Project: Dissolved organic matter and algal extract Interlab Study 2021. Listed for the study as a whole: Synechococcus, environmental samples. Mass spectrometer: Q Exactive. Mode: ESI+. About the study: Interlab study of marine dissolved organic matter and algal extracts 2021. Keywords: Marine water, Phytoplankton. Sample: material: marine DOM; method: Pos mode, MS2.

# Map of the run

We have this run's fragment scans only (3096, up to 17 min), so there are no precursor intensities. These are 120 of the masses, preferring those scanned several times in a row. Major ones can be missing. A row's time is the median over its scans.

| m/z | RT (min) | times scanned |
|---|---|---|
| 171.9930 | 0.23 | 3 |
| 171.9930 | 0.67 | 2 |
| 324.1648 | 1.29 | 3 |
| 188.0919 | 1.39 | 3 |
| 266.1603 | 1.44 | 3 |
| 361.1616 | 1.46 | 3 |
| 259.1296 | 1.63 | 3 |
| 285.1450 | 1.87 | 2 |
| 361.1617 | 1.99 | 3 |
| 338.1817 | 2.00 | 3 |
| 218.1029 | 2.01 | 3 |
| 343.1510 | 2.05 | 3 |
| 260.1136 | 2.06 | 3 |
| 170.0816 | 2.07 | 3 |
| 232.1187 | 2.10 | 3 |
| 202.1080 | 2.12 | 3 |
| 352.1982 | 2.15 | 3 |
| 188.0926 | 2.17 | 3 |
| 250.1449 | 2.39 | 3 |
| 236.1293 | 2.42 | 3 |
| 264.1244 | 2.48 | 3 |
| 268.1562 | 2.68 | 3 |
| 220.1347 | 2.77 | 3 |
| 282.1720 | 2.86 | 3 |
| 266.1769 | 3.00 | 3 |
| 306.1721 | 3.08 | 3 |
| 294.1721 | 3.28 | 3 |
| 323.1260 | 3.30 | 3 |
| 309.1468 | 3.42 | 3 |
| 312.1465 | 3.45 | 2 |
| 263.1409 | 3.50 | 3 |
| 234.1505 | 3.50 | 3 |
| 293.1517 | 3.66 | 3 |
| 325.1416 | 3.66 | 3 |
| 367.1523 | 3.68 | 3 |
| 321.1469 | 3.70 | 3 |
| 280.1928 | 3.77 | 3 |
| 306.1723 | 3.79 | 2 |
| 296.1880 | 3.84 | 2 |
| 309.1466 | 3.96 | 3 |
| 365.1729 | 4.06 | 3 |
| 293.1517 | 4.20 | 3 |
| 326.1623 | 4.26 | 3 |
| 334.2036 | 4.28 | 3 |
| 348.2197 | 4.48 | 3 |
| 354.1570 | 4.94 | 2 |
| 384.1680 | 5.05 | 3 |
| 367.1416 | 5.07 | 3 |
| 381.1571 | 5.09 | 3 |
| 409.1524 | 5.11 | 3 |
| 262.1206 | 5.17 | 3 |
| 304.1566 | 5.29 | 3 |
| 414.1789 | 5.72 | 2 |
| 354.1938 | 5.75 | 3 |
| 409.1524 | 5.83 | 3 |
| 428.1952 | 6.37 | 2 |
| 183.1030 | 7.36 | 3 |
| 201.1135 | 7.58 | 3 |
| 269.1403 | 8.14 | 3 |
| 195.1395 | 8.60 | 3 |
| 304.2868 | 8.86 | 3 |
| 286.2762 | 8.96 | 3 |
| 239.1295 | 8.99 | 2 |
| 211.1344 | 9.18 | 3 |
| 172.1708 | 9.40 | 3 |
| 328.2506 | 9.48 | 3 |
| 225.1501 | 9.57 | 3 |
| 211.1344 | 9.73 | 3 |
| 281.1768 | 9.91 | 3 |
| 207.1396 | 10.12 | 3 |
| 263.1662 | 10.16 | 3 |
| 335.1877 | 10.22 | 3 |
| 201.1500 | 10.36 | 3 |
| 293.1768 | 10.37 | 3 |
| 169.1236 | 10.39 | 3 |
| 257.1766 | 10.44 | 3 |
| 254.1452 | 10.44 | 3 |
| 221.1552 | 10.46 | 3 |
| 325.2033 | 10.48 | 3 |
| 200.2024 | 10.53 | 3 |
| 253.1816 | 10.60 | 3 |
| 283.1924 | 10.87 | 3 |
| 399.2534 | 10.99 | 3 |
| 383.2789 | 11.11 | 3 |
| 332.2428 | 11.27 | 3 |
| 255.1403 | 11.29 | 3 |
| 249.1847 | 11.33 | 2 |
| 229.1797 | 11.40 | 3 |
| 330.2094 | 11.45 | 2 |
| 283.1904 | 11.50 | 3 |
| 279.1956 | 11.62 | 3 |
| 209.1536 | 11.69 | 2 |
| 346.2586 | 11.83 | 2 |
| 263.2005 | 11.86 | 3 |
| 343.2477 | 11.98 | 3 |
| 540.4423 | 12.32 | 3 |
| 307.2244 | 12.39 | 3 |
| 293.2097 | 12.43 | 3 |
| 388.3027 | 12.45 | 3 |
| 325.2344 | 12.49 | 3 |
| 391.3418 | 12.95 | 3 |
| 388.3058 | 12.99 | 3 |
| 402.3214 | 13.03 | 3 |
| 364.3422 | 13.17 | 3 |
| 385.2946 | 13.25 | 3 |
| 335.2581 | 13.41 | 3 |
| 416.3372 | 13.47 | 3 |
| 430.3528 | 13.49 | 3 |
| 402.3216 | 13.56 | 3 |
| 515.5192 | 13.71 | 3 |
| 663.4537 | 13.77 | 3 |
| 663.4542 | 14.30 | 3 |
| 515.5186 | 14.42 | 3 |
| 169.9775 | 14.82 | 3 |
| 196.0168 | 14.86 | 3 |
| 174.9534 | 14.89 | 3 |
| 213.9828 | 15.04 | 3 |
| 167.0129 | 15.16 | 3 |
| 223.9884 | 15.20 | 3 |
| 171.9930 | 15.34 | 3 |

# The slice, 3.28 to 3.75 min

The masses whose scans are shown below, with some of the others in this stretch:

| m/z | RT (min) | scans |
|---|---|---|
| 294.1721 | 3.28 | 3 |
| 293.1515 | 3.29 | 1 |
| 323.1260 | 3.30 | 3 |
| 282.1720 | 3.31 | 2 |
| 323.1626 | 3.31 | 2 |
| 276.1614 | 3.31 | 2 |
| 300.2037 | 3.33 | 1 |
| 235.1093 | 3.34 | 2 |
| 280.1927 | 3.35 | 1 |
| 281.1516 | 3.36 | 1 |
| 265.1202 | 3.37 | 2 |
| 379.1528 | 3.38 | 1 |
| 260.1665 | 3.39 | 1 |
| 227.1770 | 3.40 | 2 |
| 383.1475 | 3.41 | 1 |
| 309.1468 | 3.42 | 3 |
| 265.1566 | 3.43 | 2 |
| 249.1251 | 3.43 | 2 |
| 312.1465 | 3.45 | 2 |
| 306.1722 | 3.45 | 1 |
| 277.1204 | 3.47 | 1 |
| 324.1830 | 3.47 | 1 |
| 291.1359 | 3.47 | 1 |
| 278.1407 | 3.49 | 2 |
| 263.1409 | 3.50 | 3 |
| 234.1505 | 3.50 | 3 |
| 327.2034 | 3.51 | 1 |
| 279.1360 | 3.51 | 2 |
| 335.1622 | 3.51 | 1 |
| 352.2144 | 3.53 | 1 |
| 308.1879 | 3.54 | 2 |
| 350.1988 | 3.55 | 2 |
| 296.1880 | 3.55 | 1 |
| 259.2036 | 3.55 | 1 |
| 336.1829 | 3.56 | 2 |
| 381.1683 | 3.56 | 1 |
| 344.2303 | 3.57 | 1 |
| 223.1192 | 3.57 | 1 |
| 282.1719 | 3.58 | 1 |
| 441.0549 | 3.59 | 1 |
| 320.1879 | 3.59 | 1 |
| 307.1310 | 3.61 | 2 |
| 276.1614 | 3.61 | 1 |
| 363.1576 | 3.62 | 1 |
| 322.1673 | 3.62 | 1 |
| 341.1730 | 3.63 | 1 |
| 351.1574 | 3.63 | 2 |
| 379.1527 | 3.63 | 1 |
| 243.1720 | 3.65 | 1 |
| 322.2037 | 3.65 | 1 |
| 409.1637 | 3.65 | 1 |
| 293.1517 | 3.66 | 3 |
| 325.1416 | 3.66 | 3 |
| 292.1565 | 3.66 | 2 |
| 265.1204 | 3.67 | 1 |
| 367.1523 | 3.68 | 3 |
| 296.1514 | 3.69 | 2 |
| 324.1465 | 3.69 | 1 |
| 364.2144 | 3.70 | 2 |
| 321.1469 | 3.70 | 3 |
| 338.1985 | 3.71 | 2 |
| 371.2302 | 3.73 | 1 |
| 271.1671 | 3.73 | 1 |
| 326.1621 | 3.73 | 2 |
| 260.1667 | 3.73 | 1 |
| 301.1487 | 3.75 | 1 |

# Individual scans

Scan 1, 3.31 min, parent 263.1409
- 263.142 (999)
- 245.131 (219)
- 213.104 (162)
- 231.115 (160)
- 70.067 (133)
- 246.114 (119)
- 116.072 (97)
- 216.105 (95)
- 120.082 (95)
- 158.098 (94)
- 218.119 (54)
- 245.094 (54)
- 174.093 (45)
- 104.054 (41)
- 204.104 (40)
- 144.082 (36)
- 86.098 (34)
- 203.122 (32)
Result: Ion formula C14H19N2O3+; adduct and structure open.
Peaks:
70.067 C4H8N+
86.098 C5H12N+
116.072 C5H10NO2+
120.082 C8H10N+
144.082 C10H10N+
158.098 C11H12N+
174.093 C11H12NO+
204.104 C12H14NO2+
213.104 C13H13N2O+
216.105 C13H14NO2+
218.119 C13H16NO2+
231.115 C13H15N2O2+
245.131 C14H17N2O2+
246.114 C14H16NO3+
263.142 C14H19N2O3+ (precursor)

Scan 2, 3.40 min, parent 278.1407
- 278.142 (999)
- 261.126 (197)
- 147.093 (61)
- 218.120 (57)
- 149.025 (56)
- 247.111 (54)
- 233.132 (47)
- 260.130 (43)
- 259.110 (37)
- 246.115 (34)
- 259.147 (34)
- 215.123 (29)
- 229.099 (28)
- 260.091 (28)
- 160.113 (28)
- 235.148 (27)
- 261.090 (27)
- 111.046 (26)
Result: Best ion formula, uncertain: C15H20NO4+.

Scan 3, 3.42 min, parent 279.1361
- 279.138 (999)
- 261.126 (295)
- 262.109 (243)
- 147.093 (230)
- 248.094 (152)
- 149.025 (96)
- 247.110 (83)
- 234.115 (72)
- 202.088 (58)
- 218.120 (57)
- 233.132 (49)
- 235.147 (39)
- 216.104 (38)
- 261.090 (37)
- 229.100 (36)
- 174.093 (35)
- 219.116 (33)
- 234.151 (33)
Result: Ion formula C14H19N2O4+; adduct and structure open.
Peaks:
147.093 C9H11N2+
149.025 C8H5O3+
174.093 C11H12NO+
202.088 C12H12NO2+
216.104 C13H14NO2+
218.120 C13H16NO2+
219.116 C12H15N2O2+
229.100 C13H13N2O2+
234.115 C13H16NO3+
235.147 C13H19N2O2+
247.110 C13H15N2O3+
248.094 C13H14NO4+
261.126 C14H17N2O3+
262.109 C14H16NO4+
279.138 C14H19N2O4+ (precursor)

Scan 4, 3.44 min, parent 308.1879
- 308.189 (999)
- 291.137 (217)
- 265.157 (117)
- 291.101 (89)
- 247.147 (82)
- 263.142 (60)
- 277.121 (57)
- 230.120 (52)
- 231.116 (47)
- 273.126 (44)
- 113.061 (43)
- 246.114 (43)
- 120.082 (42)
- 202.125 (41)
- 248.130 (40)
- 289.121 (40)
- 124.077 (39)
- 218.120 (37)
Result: Best ion formula, uncertain: C17H26NO4+. The call may need more than this one scan.

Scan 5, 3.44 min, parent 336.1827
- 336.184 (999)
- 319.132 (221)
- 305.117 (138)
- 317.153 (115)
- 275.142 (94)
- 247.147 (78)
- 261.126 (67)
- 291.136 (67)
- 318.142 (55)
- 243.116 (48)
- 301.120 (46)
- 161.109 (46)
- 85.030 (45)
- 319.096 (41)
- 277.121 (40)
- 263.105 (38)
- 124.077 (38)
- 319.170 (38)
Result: Best ion formula, uncertain: C18H26NO5+. The call may need more than this one scan.

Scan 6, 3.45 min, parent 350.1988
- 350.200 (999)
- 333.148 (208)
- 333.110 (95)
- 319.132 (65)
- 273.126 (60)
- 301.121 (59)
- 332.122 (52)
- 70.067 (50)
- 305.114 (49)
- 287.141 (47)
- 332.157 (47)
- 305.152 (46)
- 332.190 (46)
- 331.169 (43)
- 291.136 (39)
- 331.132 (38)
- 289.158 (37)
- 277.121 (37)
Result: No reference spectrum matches. No formula scored well. Neutral losses: H2O to 332.190. Fragments with one fitting formula: 70.067 C4H8N+.

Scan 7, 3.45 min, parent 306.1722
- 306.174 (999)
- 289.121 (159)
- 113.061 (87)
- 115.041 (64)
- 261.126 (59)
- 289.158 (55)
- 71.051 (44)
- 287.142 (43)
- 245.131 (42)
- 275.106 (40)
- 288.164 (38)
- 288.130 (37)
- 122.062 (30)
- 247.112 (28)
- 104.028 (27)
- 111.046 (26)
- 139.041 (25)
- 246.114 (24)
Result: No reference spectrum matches. No formula scored well. Neutral losses: H2O to 288.164. Fragments with one fitting formula: 139.041 C7H7O3+, 122.062 C7H8NO+, 115.041 C5H7O3+, 113.061 C6H9O2+, 111.046 C6H7O2+, 71.051 C4H7O+.

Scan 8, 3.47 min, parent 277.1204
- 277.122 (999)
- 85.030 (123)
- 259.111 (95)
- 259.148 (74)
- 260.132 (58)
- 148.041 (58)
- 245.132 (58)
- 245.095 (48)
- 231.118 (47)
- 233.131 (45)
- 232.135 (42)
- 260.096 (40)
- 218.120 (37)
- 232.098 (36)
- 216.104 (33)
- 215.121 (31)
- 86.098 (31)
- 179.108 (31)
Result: Ion formula C14H17N2O4+; adduct and structure open.
Peaks:
85.030 C4H5O2+
86.098 C5H12N+
148.041 C8H6NO2+
179.108 C11H15O2+
215.121 C13H15N2O+
216.104 C13H14NO2+
218.120 C13H16NO2+
232.098 C13H14NO3+
233.131 C13H17N2O2+
245.095 C13H13N2O3+
259.111 C14H15N2O3+
260.096 C14H14NO4+
277.122 C14H17N2O4+ (precursor)

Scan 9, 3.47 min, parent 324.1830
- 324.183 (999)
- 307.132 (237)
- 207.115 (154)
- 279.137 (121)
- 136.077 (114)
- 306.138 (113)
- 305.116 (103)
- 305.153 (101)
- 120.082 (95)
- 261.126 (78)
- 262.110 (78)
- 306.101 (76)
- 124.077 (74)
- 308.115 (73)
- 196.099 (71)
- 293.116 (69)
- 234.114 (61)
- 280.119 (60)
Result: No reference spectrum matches. No formula scored well. Fragments with one fitting formula: 136.077 C8H10NO+, 124.077 C7H10NO+, 120.082 C8H10N+.

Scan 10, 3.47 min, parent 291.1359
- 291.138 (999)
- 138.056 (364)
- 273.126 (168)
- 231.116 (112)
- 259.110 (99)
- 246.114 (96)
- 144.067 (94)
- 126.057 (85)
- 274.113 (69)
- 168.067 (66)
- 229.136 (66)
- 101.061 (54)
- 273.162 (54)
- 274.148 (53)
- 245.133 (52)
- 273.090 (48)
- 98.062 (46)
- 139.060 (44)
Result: Ion formula C15H19N2O4+; adduct and structure open.
Peaks:
98.062 C5H8NO+
101.061 C5H9O2+
126.057 C6H8NO2+
138.056 C7H8NO2+
144.067 C6H10NO3+
168.067 C8H10NO3+
229.136 C14H17N2O+
231.116 C13H15N2O2+
259.110 C14H15N2O3+
273.126 C15H17N2O3+
291.138 C15H19N2O4+ (precursor)

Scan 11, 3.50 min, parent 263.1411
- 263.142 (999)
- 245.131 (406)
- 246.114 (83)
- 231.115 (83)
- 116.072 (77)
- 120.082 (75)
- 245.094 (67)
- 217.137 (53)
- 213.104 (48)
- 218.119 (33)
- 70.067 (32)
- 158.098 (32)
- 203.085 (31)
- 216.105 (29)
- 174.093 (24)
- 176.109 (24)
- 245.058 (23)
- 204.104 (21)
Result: Ion formula C14H19N2O3+; adduct and structure open.
Peaks:
70.067 C4H8N+
116.072 C5H10NO2+
120.082 C8H10N+
158.098 C11H12N+
174.093 C11H12NO+
176.109 C11H14NO+
204.104 C12H14NO2+
213.104 C13H13N2O+
216.105 C13H14NO2+
217.137 C13H17N2O+
218.119 C13H16NO2+
231.115 C13H15N2O2+
245.131 C14H17N2O2+
263.142 C14H19N2O3+ (precursor)

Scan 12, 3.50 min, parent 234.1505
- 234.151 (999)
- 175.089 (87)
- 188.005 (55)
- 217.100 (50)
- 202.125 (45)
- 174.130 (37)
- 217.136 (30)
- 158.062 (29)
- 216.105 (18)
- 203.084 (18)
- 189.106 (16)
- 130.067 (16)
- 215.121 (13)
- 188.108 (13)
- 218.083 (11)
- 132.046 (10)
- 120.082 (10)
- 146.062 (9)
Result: Ion formula C14H20NO2+; adduct and structure open.

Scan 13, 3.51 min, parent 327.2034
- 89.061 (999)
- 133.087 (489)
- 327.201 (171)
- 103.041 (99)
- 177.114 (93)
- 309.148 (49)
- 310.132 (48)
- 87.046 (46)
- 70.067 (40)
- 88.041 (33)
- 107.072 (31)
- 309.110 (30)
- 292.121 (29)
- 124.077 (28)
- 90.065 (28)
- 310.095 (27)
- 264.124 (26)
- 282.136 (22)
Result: heptaethylene glycol, OCCOCCOCCOCCOCCOCCOCCO; C14H30O8, [M+H]+. No standard was run. Class: Organooxygen compounds.
Peaks:
87.046 C4H7O2+
89.061 C4H9O2+ from *CCOCCO
103.041 C4H7O3+
177.114 C8H17O4+ from *CCOCCOCCOCCO
Structure candidates for C14H30O8 [M+H]+, most likely first:
heptaethylene glycol, OCCOCCOCCOCCOCCOCCOCCO, p=92%
something else, p=8%

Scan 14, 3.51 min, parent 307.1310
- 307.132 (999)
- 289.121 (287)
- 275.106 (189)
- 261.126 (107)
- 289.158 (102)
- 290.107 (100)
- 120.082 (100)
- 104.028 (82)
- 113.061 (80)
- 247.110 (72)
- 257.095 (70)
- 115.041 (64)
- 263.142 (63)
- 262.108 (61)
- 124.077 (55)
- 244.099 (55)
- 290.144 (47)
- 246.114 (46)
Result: Ion formula C15H19N2O5+; adduct and structure open.
Peaks:
104.028 C7H4O+•
113.061 C6H9O2+
115.041 C5H7O3+
120.082 C8H10N+
124.077 C7H10NO+
244.099 C14H14NO3+
247.110 C13H15N2O3+
257.095 C14H13N2O3+
261.126 C14H17N2O3+
263.142 C14H19N2O3+
275.106 C14H15N2O4+
289.121 C15H17N2O4+
290.107 C15H16NO5+
307.132 C15H19N2O5+ (precursor)

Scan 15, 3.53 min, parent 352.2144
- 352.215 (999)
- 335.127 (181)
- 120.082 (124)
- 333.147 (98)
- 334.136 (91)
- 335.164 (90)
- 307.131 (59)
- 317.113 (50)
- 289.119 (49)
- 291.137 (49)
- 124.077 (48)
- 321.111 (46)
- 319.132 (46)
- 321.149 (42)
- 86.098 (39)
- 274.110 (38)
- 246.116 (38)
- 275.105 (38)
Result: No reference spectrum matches. No formula scored well. Fragments with one fitting formula: 124.077 C7H10NO+, 120.082 C8H10N+, 86.098 C5H12N+.

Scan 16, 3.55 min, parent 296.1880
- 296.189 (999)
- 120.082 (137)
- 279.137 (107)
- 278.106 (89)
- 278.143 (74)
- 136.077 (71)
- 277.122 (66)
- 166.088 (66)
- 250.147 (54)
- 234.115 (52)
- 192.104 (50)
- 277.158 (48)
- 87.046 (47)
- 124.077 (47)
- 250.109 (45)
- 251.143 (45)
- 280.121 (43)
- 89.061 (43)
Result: Best ion formula, uncertain: C16H26NO4+.
Peaks:
87.046 C4H7O2+
120.082 C8H10N+
124.077 C7H10NO+
136.077 C8H10NO+
166.088 C9H12NO2+
192.104 C11H14NO2+
234.115 C13H16NO3+
250.147 C14H20NO3+
296.189 C16H26NO4+ (precursor)
Structure candidates, most likely first:
Heliotrine, COC(C)C(O)(C(=O)OCC1=CCN2CCC(O)C12)C(C)C as [M+H-H2O]+, p=24%
CCOC(=O)C1=C(C)NC(C)=C(C(=O)OCC)C1C(C)C as [M+H]+, p=5%
something else, p=71%

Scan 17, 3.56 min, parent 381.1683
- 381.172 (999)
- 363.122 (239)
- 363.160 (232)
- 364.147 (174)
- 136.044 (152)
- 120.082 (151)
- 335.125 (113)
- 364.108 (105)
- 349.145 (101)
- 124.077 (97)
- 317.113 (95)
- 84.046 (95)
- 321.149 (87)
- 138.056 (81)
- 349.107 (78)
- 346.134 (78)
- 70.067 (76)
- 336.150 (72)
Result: Best ion formula, uncertain: C18H25N2O7+. This ion alone may not settle the call.
Peaks:
70.067 C4H8N+
84.046 C4H6NO+
120.082 C8H10N+
124.077 C7H10NO+
138.056 C7H8NO2+
321.149 C16H21N2O5+
346.134 C18H20NO6+
349.145 C17H21N2O6+
363.160 C18H23N2O6+
381.172 C18H25N2O7+ (precursor)

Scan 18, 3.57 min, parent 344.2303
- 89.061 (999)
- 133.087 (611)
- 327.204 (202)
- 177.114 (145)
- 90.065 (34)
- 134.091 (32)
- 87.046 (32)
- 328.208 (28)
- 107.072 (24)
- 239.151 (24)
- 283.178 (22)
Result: Elutes with scan 13, and the two masses fit one molecule, C14H30O8, as [M+H]+ there and [M+NH4]+ here. heptaethylene glycol, OCCOCCOCCOCCOCCOCCOCCO; C14H30O8, [M+NH4]+. No standard was run. Class: Organooxygen compounds.
Peaks:
89.061 C4H9O2+ from *CCOCCO
177.114 C8H17O4+ from *CCOCCOCCOCCO
327.204 C14H31O8+
Structure candidates for C14H30O8 [M+NH4]+, most likely first:
heptaethylene glycol, OCCOCCOCCOCCOCCOCCOCCO, p=96%
something else, p=4%

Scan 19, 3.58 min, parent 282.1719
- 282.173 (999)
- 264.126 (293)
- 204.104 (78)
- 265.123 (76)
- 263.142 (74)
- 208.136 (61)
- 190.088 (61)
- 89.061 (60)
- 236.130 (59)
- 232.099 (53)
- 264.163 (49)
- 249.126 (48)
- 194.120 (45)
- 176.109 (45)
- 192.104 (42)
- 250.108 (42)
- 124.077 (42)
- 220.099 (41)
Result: Ion C15H24NO4+, likely [M+H]+ of C15H23NO4; structure open.

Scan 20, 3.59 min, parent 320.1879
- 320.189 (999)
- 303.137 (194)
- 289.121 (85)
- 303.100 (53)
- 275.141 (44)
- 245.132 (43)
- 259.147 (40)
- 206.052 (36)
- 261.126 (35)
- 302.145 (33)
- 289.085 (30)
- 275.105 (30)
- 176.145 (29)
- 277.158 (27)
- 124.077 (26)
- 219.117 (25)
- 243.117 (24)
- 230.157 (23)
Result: Likely metal adduct ion.

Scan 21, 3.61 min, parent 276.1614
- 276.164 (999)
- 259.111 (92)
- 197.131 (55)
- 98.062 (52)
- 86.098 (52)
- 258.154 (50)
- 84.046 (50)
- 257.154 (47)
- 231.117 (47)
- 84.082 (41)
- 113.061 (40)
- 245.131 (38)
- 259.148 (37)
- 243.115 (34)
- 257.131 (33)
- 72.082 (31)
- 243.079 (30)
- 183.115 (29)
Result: Ion formula C16H22NO3+; adduct and structure open. This scan alone may not settle the call.

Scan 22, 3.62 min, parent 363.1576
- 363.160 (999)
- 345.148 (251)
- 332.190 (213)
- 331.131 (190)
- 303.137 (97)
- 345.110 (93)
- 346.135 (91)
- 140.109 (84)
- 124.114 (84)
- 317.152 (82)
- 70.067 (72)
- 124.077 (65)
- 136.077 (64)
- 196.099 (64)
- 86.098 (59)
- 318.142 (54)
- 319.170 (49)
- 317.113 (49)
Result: Best ion formula, uncertain: C18H23N2O6+. This scan alone may not settle the call.
Peaks:
70.067 C4H8N+
86.098 C5H12N+
124.077 C7H10NO+
124.114 C8H14N+
136.077 C8H10NO+
140.109 C8H14NO+
196.099 C10H14NO3+
303.137 C16H19N2O4+
317.152 C17H21N2O4+
319.170 C17H23N2O4+
331.131 C17H19N2O5+
345.148 C18H21N2O5+
363.160 C18H23N2O6+ (precursor)

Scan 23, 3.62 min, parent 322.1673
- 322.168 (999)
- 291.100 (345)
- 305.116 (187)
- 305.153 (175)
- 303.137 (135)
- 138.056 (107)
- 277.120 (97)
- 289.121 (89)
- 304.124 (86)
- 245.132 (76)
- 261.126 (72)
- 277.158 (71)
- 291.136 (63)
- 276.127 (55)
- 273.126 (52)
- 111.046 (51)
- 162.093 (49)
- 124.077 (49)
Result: Likely metal adduct ion.

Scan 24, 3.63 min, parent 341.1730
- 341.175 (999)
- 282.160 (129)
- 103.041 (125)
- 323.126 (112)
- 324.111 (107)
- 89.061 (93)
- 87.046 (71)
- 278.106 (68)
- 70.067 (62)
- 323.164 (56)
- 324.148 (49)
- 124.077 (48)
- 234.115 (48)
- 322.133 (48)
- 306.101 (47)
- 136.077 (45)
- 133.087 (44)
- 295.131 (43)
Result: Ion C16H25N2O6+, likely [M+NH4]+ of C16H21NO6; structure open.
Peaks:
70.067 C4H8N+
87.046 C4H7O2+
89.061 C4H9O2+
103.041 C4H7O3+
124.077 C7H10NO+
136.077 C8H10NO+
234.115 C13H16NO3+
278.106 C14H16NO5+
282.160 C14H22N2O4+•
295.131 C14H19N2O5+
323.164 C16H23N2O5+
324.148 C16H22NO6+
341.175 C16H25N2O6+ (precursor)

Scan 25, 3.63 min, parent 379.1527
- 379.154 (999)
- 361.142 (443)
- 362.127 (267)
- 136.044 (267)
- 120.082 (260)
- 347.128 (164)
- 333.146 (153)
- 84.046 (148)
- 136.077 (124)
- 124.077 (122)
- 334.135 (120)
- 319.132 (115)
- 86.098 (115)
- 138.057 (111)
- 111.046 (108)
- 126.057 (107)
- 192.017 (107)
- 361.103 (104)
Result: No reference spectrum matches. No formula scored well. Neutral losses: NH3 to 362.127, H2O to 361.142, CH4O to 347.128, C2H4O2 to 319.132. Fragments with one fitting formula: 138.057 C7H8NO2+, 136.077 C8H10NO+, 126.057 C6H8NO2+, 124.077 C7H10NO+, 120.082 C8H10N+, 111.046 C6H7O2+, 86.098 C5H12N+, 84.046 C4H6NO+.

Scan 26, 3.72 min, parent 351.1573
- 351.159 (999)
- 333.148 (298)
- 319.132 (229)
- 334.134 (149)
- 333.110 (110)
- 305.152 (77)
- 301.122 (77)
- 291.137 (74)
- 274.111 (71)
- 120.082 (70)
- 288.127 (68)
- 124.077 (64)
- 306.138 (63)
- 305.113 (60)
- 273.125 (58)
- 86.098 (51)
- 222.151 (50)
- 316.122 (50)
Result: Ion formula C17H23N2O6+; adduct and structure open.
Peaks:
86.098 C5H12N+
120.082 C8H10N+
124.077 C7H10NO+
222.151 C13H20NO2+
273.125 C15H17N2O3+
274.111 C15H16NO4+
288.127 C16H18NO4+
291.137 C15H19N2O4+
301.122 C16H17N2O4+
305.152 C16H21N2O4+
306.138 C16H20NO5+
316.122 C17H18NO5+
319.132 C16H19N2O5+
333.148 C17H21N2O5+
351.159 C17H23N2O6+ (precursor)

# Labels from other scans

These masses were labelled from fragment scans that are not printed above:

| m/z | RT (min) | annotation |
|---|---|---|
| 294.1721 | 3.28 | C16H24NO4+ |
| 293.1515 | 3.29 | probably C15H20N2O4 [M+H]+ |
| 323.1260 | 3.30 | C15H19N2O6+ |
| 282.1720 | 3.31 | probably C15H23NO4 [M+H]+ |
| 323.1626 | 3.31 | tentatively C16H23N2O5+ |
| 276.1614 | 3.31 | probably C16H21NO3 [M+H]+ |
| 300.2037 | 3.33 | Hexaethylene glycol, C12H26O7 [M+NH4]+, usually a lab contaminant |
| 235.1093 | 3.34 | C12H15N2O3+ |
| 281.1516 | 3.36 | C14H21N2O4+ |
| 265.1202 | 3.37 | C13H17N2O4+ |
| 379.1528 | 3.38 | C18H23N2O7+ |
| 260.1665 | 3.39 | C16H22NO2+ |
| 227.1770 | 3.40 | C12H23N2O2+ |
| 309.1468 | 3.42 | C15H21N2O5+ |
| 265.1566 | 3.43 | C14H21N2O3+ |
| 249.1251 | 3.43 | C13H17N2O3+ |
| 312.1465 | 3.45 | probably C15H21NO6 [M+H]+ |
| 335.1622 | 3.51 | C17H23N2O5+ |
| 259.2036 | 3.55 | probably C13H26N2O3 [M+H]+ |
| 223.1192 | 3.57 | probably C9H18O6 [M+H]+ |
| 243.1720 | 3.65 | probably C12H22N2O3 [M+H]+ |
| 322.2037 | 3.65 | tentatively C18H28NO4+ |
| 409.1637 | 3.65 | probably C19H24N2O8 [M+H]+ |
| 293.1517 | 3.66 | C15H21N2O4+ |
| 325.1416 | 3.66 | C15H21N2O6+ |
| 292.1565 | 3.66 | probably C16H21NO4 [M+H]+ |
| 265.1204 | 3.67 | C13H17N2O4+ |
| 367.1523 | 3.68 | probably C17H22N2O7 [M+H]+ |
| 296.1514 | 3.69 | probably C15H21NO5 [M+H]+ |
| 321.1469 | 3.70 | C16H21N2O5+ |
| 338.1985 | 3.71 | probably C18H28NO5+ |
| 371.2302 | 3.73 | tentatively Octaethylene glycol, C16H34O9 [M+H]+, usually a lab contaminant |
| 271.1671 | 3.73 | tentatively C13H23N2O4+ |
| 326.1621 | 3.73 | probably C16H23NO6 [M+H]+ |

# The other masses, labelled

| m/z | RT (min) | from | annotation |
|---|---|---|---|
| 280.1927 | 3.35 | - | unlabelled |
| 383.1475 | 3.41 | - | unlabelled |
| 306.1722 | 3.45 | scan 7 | unlabelled |
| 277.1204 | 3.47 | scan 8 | C14H17N2O4+ |
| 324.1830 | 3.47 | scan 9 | unlabelled |
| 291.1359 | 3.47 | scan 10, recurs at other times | C15H19N2O4+ (perhaps background, or a peak's tail) |
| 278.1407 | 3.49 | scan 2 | tentatively C15H20NO4+ |
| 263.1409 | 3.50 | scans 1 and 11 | C14H19N2O3+ |
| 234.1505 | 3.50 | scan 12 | probably C14H20NO2+ |
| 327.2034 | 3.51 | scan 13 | heptaethylene glycol, C14H30O8 [M+H]+, usually a lab contaminant |
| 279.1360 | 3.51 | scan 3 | C14H19N2O4+ |
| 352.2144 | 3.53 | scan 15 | unlabelled |
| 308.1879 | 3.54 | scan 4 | tentatively C17H26NO4+ |
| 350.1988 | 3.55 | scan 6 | unlabelled |
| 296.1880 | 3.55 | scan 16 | tentatively C16H26NO4+ |
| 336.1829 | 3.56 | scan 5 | tentatively C18H26NO5+ |
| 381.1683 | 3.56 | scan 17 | tentatively C18H25N2O7+ |
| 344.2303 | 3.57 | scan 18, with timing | probably [M+NH4]+ of the molecule that gives 327.2034 (heptaethylene glycol), usually a lab contaminant |
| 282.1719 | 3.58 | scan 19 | probably C15H23NO4 [M+H]+ |
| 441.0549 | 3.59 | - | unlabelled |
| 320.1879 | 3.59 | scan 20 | probably a metal adduct ion |
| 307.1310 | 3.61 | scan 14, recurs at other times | C15H19N2O5+ (perhaps background, or a peak's tail) |
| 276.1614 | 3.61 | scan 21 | probably C16H22NO3+ |
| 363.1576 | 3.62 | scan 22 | tentatively C18H23N2O6+ |
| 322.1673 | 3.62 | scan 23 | probably a metal adduct ion |
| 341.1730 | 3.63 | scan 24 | probably C16H21NO6 [M+NH4]+ |
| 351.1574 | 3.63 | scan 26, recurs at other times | C17H23N2O6+ (perhaps background, or a peak's tail) |
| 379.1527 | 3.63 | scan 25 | unlabelled |
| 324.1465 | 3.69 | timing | probably [M+H]+ of the molecule that gives 341.1730 (C16H21NO6) |
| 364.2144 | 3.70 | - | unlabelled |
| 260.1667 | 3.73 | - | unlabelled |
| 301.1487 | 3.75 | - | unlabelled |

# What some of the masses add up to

- At 3.51 min, 2 masses probably come from one molecule, heptaethylene glycol (C14H30O8), usually a lab contaminant: 327.2034 [M+H]+ and 344.2303 [M+NH4]+.
- At 3.63 min, 2 masses probably come from one molecule, C16H21NO6: 341.1730 [M+NH4]+ and 324.1465 [M+H]+.